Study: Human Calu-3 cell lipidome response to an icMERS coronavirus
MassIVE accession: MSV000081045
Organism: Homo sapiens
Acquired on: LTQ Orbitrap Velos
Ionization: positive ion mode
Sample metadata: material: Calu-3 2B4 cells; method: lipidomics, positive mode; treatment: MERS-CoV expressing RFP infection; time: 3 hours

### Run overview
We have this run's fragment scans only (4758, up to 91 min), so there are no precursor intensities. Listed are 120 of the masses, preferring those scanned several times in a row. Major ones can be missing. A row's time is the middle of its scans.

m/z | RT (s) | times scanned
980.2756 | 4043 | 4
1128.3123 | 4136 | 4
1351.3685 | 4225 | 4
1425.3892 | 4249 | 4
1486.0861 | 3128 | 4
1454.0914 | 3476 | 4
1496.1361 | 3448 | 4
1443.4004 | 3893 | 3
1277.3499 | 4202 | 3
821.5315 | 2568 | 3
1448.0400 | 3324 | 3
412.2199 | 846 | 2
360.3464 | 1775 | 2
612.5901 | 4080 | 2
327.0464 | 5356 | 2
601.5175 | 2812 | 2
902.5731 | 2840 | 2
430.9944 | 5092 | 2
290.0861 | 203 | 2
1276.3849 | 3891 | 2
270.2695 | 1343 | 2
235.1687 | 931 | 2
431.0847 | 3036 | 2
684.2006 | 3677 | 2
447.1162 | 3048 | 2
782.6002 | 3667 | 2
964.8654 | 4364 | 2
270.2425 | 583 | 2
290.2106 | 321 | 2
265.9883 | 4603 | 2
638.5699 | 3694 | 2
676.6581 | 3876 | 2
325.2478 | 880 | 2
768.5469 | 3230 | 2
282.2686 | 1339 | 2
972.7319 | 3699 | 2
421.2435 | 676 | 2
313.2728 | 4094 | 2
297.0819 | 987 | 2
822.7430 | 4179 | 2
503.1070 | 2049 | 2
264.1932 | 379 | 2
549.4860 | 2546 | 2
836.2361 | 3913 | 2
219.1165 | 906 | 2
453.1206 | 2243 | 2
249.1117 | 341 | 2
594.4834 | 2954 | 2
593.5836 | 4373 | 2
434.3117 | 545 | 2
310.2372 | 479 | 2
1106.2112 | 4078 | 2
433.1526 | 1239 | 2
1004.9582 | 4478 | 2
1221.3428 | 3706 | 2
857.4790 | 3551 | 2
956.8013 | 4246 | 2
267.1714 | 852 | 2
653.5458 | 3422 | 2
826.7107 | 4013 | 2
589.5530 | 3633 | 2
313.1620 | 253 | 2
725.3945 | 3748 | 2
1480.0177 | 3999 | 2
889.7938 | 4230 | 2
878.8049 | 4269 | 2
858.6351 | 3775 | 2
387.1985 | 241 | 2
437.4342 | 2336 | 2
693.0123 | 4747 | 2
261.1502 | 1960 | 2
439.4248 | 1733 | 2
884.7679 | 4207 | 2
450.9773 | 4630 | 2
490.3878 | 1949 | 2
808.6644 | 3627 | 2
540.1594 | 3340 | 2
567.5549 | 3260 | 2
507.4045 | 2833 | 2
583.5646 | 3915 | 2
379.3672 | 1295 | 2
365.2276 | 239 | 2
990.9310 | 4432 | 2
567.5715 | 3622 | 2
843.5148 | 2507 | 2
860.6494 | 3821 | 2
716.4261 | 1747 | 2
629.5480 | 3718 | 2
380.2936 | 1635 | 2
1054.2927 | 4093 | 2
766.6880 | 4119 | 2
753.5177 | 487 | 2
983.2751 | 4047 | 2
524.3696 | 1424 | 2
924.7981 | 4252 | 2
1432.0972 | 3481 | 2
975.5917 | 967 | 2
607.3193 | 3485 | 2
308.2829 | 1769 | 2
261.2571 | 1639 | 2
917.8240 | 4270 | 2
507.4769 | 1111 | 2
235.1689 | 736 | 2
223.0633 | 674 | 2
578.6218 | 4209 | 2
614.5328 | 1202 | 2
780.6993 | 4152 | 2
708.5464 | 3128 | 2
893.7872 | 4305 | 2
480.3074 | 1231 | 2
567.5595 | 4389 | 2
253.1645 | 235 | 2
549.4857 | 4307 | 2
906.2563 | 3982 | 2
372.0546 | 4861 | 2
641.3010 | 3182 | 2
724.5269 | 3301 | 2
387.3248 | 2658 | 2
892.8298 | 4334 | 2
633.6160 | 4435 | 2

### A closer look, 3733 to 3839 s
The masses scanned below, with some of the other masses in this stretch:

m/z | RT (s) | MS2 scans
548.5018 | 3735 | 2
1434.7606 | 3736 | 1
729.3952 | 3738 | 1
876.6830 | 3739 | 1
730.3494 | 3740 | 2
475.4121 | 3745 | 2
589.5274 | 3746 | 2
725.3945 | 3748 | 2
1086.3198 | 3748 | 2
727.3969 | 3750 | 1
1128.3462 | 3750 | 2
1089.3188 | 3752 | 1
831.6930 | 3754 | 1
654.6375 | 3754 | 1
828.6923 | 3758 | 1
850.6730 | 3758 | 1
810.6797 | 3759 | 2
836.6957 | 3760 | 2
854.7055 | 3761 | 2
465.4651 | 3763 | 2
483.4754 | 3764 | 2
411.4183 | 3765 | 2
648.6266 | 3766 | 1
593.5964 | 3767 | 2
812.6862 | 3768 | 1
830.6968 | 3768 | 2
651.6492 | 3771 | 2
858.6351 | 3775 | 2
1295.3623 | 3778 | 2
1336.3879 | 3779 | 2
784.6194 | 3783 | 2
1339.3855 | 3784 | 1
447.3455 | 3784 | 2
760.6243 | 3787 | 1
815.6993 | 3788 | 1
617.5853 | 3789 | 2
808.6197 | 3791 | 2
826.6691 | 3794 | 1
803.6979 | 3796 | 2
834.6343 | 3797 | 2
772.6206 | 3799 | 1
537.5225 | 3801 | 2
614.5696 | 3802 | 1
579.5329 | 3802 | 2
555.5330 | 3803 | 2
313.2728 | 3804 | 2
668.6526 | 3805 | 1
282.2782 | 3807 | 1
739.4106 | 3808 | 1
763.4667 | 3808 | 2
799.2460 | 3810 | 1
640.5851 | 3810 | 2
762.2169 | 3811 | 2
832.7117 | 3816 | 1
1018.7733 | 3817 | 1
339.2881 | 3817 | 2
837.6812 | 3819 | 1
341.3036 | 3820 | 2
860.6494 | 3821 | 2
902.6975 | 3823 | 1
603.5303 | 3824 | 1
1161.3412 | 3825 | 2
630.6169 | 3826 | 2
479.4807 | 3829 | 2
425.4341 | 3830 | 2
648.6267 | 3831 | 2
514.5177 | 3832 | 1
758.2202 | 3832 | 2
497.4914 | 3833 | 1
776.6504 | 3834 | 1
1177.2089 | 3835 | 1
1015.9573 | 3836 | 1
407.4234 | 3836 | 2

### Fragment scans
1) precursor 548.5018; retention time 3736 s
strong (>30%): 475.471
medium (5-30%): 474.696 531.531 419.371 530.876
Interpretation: Composition C35H66NO3+; not identified further. This scan alone may not settle the call.

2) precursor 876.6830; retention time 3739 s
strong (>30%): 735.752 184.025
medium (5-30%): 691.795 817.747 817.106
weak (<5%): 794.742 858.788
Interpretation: Best ion formula, uncertain: C52H95NO7P+. This scan alone may not settle the call.

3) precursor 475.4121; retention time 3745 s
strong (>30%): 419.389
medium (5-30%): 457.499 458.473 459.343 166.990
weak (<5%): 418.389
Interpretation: Best ion formula, uncertain: C31H55O3+. This scan alone may not settle the call.

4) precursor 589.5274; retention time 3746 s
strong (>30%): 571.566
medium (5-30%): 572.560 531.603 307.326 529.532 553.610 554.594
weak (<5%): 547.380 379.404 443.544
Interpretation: Reads as inorganic or metal-containing ion.

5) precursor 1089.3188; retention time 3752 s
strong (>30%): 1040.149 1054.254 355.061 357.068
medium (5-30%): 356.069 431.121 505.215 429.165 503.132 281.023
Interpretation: Assigned ions: 431.121 C18H23O12+, 357.068 C11H17O13+. Best ion formula, uncertain: C54H57O24+.

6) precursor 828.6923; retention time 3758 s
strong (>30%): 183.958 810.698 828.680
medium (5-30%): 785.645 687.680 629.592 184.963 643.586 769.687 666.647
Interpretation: Best ion formula, uncertain: C48H94NO9+. This scan alone may not settle the call. Some main peaks are unassigned, so the spectrum may be mixed.

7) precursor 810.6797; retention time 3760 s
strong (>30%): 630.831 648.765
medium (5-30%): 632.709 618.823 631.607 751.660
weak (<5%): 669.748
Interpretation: Best ion formula, uncertain: C48H92NO8+. This scan alone may not settle the call. Some main peaks are unassigned, so the spectrum may be mixed.

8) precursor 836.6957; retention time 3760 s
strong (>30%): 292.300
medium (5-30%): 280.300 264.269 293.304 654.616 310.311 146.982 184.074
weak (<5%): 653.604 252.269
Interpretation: Tentatively the lipid HexCer 44:3;O2 (C50H93NO8, [M+H]+).

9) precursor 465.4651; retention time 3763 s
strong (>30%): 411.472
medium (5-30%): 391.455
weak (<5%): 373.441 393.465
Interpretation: Best ion formula, uncertain: C31H61O2+. Another ion of the same compound would help confirm this. Some main peaks are unassigned, so the spectrum may be mixed.

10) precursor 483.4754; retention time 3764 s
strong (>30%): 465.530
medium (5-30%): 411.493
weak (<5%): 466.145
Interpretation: Best ion formula, uncertain: C31H63O3+. This scan alone may not settle the call. Some main peaks are unassigned, so the spectrum may be mixed.

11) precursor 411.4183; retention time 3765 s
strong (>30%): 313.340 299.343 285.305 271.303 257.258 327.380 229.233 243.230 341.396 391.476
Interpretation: Best ion formula, uncertain: C27H55O2+. This scan alone may not settle the call. Some main peaks are unassigned, so the spectrum may be mixed.

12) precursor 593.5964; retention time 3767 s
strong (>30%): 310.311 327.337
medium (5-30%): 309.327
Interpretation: [M+H]+ of C38H76N2O2; probably CCCCCCCCCCCCCCCCCC(=O)NCCNC(=O)CCCCCCCCCCCCCCCCC or a near isomer. Class: Fatty Acyls.

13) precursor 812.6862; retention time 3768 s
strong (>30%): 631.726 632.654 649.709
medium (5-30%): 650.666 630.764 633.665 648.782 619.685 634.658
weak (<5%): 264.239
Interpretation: Best ion formula, uncertain: C48H95NO6P+. Another ion of the same compound would help confirm this.

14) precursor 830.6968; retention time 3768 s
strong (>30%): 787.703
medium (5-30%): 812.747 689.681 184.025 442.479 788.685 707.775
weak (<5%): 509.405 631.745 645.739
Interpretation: Best ion formula, uncertain: C48H97NO7P+. Some main peaks are unassigned, so the spectrum may be mixed.

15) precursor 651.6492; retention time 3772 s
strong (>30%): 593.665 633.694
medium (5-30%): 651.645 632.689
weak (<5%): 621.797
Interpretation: Reads as inorganic or metal-containing ion.

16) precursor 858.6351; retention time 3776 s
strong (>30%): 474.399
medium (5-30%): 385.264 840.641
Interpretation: Composition C51H89NO7P+; not identified further. Class: Glycerophospholipids. This scan alone may not settle the call.

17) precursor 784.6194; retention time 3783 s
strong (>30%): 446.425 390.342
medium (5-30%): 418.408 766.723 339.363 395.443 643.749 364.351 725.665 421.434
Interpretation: Composition C45H87NO7P+; not identified further. Class: Glycerophospholipids. This scan alone may not settle the call.

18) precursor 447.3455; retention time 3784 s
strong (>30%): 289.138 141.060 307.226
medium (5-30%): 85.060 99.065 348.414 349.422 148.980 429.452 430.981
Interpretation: Best ion formula, uncertain: C28H47O4+. This scan alone may not settle the call. Some main peaks are unassigned, so the spectrum may be mixed.

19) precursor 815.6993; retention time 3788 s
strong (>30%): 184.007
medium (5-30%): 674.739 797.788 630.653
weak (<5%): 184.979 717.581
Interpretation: Best ion formula, uncertain: C47H96N2O6P+. This scan alone may not settle the call.

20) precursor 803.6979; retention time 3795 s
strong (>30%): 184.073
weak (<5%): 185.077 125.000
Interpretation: Lipid: SM 41:0;O2 (C46H95N2O6P, [M+H]+). Only the total of carbons and double bonds is known.

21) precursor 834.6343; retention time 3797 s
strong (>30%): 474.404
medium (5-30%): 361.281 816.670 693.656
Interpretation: Best ion formula, uncertain: C49H89NO7P+. This scan alone may not settle the call.

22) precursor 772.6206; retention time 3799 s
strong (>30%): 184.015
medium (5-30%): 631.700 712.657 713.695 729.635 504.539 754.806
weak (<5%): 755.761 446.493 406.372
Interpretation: Best ion formula, uncertain: C44H87NO7P+. This scan alone may not settle the call.

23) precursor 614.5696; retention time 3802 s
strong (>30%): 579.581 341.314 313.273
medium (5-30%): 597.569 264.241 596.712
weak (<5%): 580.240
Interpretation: Composition C37H76NO5+; not identified further. This scan alone may not settle the call.

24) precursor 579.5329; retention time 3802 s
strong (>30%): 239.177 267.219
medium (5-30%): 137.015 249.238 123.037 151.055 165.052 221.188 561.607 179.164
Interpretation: Composition C37H71O4+; not identified further. This scan alone may not settle the call.

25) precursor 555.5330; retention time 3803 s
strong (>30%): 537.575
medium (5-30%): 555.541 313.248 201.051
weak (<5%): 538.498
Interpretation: Best ion formula, uncertain: C35H71O4+. This scan alone may not settle the call. Some main peaks are unassigned, so the spectrum may be mixed.

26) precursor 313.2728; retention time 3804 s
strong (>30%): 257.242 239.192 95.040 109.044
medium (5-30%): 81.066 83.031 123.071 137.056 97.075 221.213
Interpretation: Best ion formula, uncertain: C19H37O3+. This scan alone may not settle the call. Some main peaks are unassigned, so the spectrum may be mixed.

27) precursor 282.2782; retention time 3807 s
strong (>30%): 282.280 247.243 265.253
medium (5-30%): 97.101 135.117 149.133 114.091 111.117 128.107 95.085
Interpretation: Tentatively the lipid FA 18:1 amide (C18H35NO, [M+H]+).

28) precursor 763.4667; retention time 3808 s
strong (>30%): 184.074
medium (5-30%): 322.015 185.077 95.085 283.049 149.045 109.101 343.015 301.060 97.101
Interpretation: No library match. No formula scored well. Fragments with one fitting formula: 109.101 C8H13+, 97.101 C7H13+, 95.085 C7H11+.

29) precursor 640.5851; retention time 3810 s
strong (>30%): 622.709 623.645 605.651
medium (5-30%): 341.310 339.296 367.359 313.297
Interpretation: Best ion formula, uncertain: C39H78NO5+. This scan alone may not settle the call. Some main peaks are unassigned, so the spectrum may be mixed.

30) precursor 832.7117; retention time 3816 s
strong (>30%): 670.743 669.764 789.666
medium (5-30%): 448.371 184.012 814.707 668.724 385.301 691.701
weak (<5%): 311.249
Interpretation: Best ion formula, uncertain: C48H96NO9+. The selected precursor is its M+2 isotope peak.

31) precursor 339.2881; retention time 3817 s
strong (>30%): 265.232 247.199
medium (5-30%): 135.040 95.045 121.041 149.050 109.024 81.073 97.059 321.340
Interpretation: Best ion formula, uncertain: C21H39O3+. This scan alone may not settle the call. Some main peaks are unassigned, so the spectrum may be mixed.

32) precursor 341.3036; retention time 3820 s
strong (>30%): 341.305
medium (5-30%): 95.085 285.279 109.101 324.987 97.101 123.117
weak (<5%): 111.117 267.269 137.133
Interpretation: Fragments: 285.279 C18H37O2+, 109.101 C8H13+, 97.101 C7H13+, 95.085 C7H11+. Tentatively the lipid MG 18:0 (C21H42O4, [M+H-H2O]+).

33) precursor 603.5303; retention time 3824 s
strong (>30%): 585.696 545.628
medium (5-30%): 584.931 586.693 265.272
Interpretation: Reads as inorganic or metal-containing ion.

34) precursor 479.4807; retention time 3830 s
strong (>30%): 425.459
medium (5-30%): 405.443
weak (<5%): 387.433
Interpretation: Best ion formula, uncertain: C32H63O2+. This scan alone may not settle the call. Some main peaks are unassigned, so the spectrum may be mixed.

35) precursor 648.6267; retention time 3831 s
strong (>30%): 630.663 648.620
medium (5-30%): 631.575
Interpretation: Reads as inorganic or metal-containing ion.

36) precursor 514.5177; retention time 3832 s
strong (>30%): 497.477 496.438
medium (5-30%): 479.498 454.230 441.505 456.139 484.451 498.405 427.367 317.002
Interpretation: Best ion formula, uncertain: C32H68NO3+. This scan alone may not settle the call.

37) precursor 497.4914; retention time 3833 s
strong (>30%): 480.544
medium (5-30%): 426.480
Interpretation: Best ion formula, uncertain: C32H65O3+. This scan alone may not settle the call. Some main peaks are unassigned, so the spectrum may be mixed.

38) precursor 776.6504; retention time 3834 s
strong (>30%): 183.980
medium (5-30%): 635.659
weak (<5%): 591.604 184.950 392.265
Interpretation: Best ion formula, uncertain: C44H91NO7P+. This scan alone may not settle the call.

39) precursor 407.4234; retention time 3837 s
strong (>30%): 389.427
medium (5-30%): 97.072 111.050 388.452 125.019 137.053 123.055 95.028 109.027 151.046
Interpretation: Composition C28H55O+; not identified further. This scan alone may not settle the call. Some main peaks are unassigned, so the spectrum may be mixed.

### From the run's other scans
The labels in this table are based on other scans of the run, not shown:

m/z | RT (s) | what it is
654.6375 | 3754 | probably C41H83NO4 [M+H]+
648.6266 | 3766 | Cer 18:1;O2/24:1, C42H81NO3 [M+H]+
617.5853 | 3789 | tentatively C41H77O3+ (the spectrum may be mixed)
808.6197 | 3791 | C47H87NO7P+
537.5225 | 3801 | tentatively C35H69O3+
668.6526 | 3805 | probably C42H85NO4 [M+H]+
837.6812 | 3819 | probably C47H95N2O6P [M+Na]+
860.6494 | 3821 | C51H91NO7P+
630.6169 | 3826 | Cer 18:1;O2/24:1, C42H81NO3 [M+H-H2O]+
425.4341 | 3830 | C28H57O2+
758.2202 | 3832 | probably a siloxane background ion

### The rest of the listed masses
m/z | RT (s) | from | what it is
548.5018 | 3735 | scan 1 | probably C35H66NO3+
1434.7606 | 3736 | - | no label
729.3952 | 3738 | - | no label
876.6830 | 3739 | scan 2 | tentatively C52H95NO7P+
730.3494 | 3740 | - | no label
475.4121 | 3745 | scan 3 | tentatively C31H55O3+
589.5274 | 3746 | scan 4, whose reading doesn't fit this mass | no label
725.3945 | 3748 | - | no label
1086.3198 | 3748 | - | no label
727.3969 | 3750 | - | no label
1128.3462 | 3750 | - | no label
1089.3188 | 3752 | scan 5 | tentatively C54H57O24+
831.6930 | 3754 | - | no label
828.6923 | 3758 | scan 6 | tentatively C48H94NO9+ (the spectrum may be mixed)
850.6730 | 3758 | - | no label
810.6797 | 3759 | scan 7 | tentatively C48H92NO8+ (the spectrum may be mixed)
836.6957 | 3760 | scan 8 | tentatively HexCer 44:3;O2, C50H93NO8 [M+H]+
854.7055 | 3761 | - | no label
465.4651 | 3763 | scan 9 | tentatively C31H61O2+ (the spectrum may be mixed)
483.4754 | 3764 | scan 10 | tentatively C31H63O3+ (the spectrum may be mixed)
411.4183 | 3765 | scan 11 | tentatively C27H55O2+ (the spectrum may be mixed)
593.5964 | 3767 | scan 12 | likely CCCCCCCCCCCCCCCCCC(=O)NCCNC(=O)CCCCCCCCCCCCCCCCC or an isomer, C38H76N2O2 [M+H]+, usually a lab contaminant
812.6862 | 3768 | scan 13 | tentatively C48H95NO6P+
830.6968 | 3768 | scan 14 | tentatively C48H97NO7P+ (the spectrum may be mixed)
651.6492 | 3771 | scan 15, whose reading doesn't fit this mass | no label
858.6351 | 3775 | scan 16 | probably C51H89NO7P+
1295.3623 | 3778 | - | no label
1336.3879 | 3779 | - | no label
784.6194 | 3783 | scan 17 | probably C45H87NO7P+
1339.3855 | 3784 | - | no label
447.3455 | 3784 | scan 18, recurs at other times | tentatively C28H47O4+ (the spectrum may be mixed) (perhaps background, or a peak's tail)
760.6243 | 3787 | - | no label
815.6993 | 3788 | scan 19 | tentatively C47H96N2O6P+
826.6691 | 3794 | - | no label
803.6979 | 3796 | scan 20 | SM 41:0;O2, C46H95N2O6P [M+H]+
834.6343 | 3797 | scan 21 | tentatively C49H89NO7P+
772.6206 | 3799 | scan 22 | tentatively C44H87NO7P+
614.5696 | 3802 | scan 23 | probably C37H76NO5+
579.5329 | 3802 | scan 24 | probably C37H71O4+
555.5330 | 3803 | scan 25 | tentatively C35H71O4+ (the spectrum may be mixed)
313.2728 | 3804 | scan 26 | tentatively C19H37O3+ (the spectrum may be mixed)
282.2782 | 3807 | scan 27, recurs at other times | tentatively FA 18:1 amide, C18H35NO [M+H]+, usually a lab contaminant (perhaps background, or a peak's tail)
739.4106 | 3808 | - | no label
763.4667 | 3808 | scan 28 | no label
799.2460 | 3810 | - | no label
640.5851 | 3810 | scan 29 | tentatively C39H78NO5+ (the spectrum may be mixed)
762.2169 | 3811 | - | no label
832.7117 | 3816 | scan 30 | perhaps an isotope peak of C48H96NO9+
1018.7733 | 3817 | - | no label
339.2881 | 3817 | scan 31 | tentatively C21H39O3+ (the spectrum may be mixed)
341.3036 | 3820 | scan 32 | tentatively MG 18:0, C21H42O4 [M+H-H2O]+
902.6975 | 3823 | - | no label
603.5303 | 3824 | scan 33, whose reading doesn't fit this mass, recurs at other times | no label (perhaps background, or a peak's tail)
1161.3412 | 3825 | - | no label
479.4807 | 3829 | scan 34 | tentatively C32H63O2+ (the spectrum may be mixed)
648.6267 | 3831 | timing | probably [M+H]+ of the molecule that gives 630.6169 (Cer 18:1;O2/24:1)
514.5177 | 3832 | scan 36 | tentatively C32H68NO3+
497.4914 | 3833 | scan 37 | tentatively C32H65O3+ (the spectrum may be mixed)
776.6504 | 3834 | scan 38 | tentatively C44H91NO7P+
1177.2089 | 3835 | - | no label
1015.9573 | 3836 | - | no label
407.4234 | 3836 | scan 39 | probably C28H55O+ (the spectrum may be mixed)

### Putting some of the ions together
- At 3826 s, 2 masses probably come from one molecule, Cer 18:1;O2/24:1 (C42H81NO3): 630.6169 [M+H-H2O]+ and 648.6267 [M+H]+.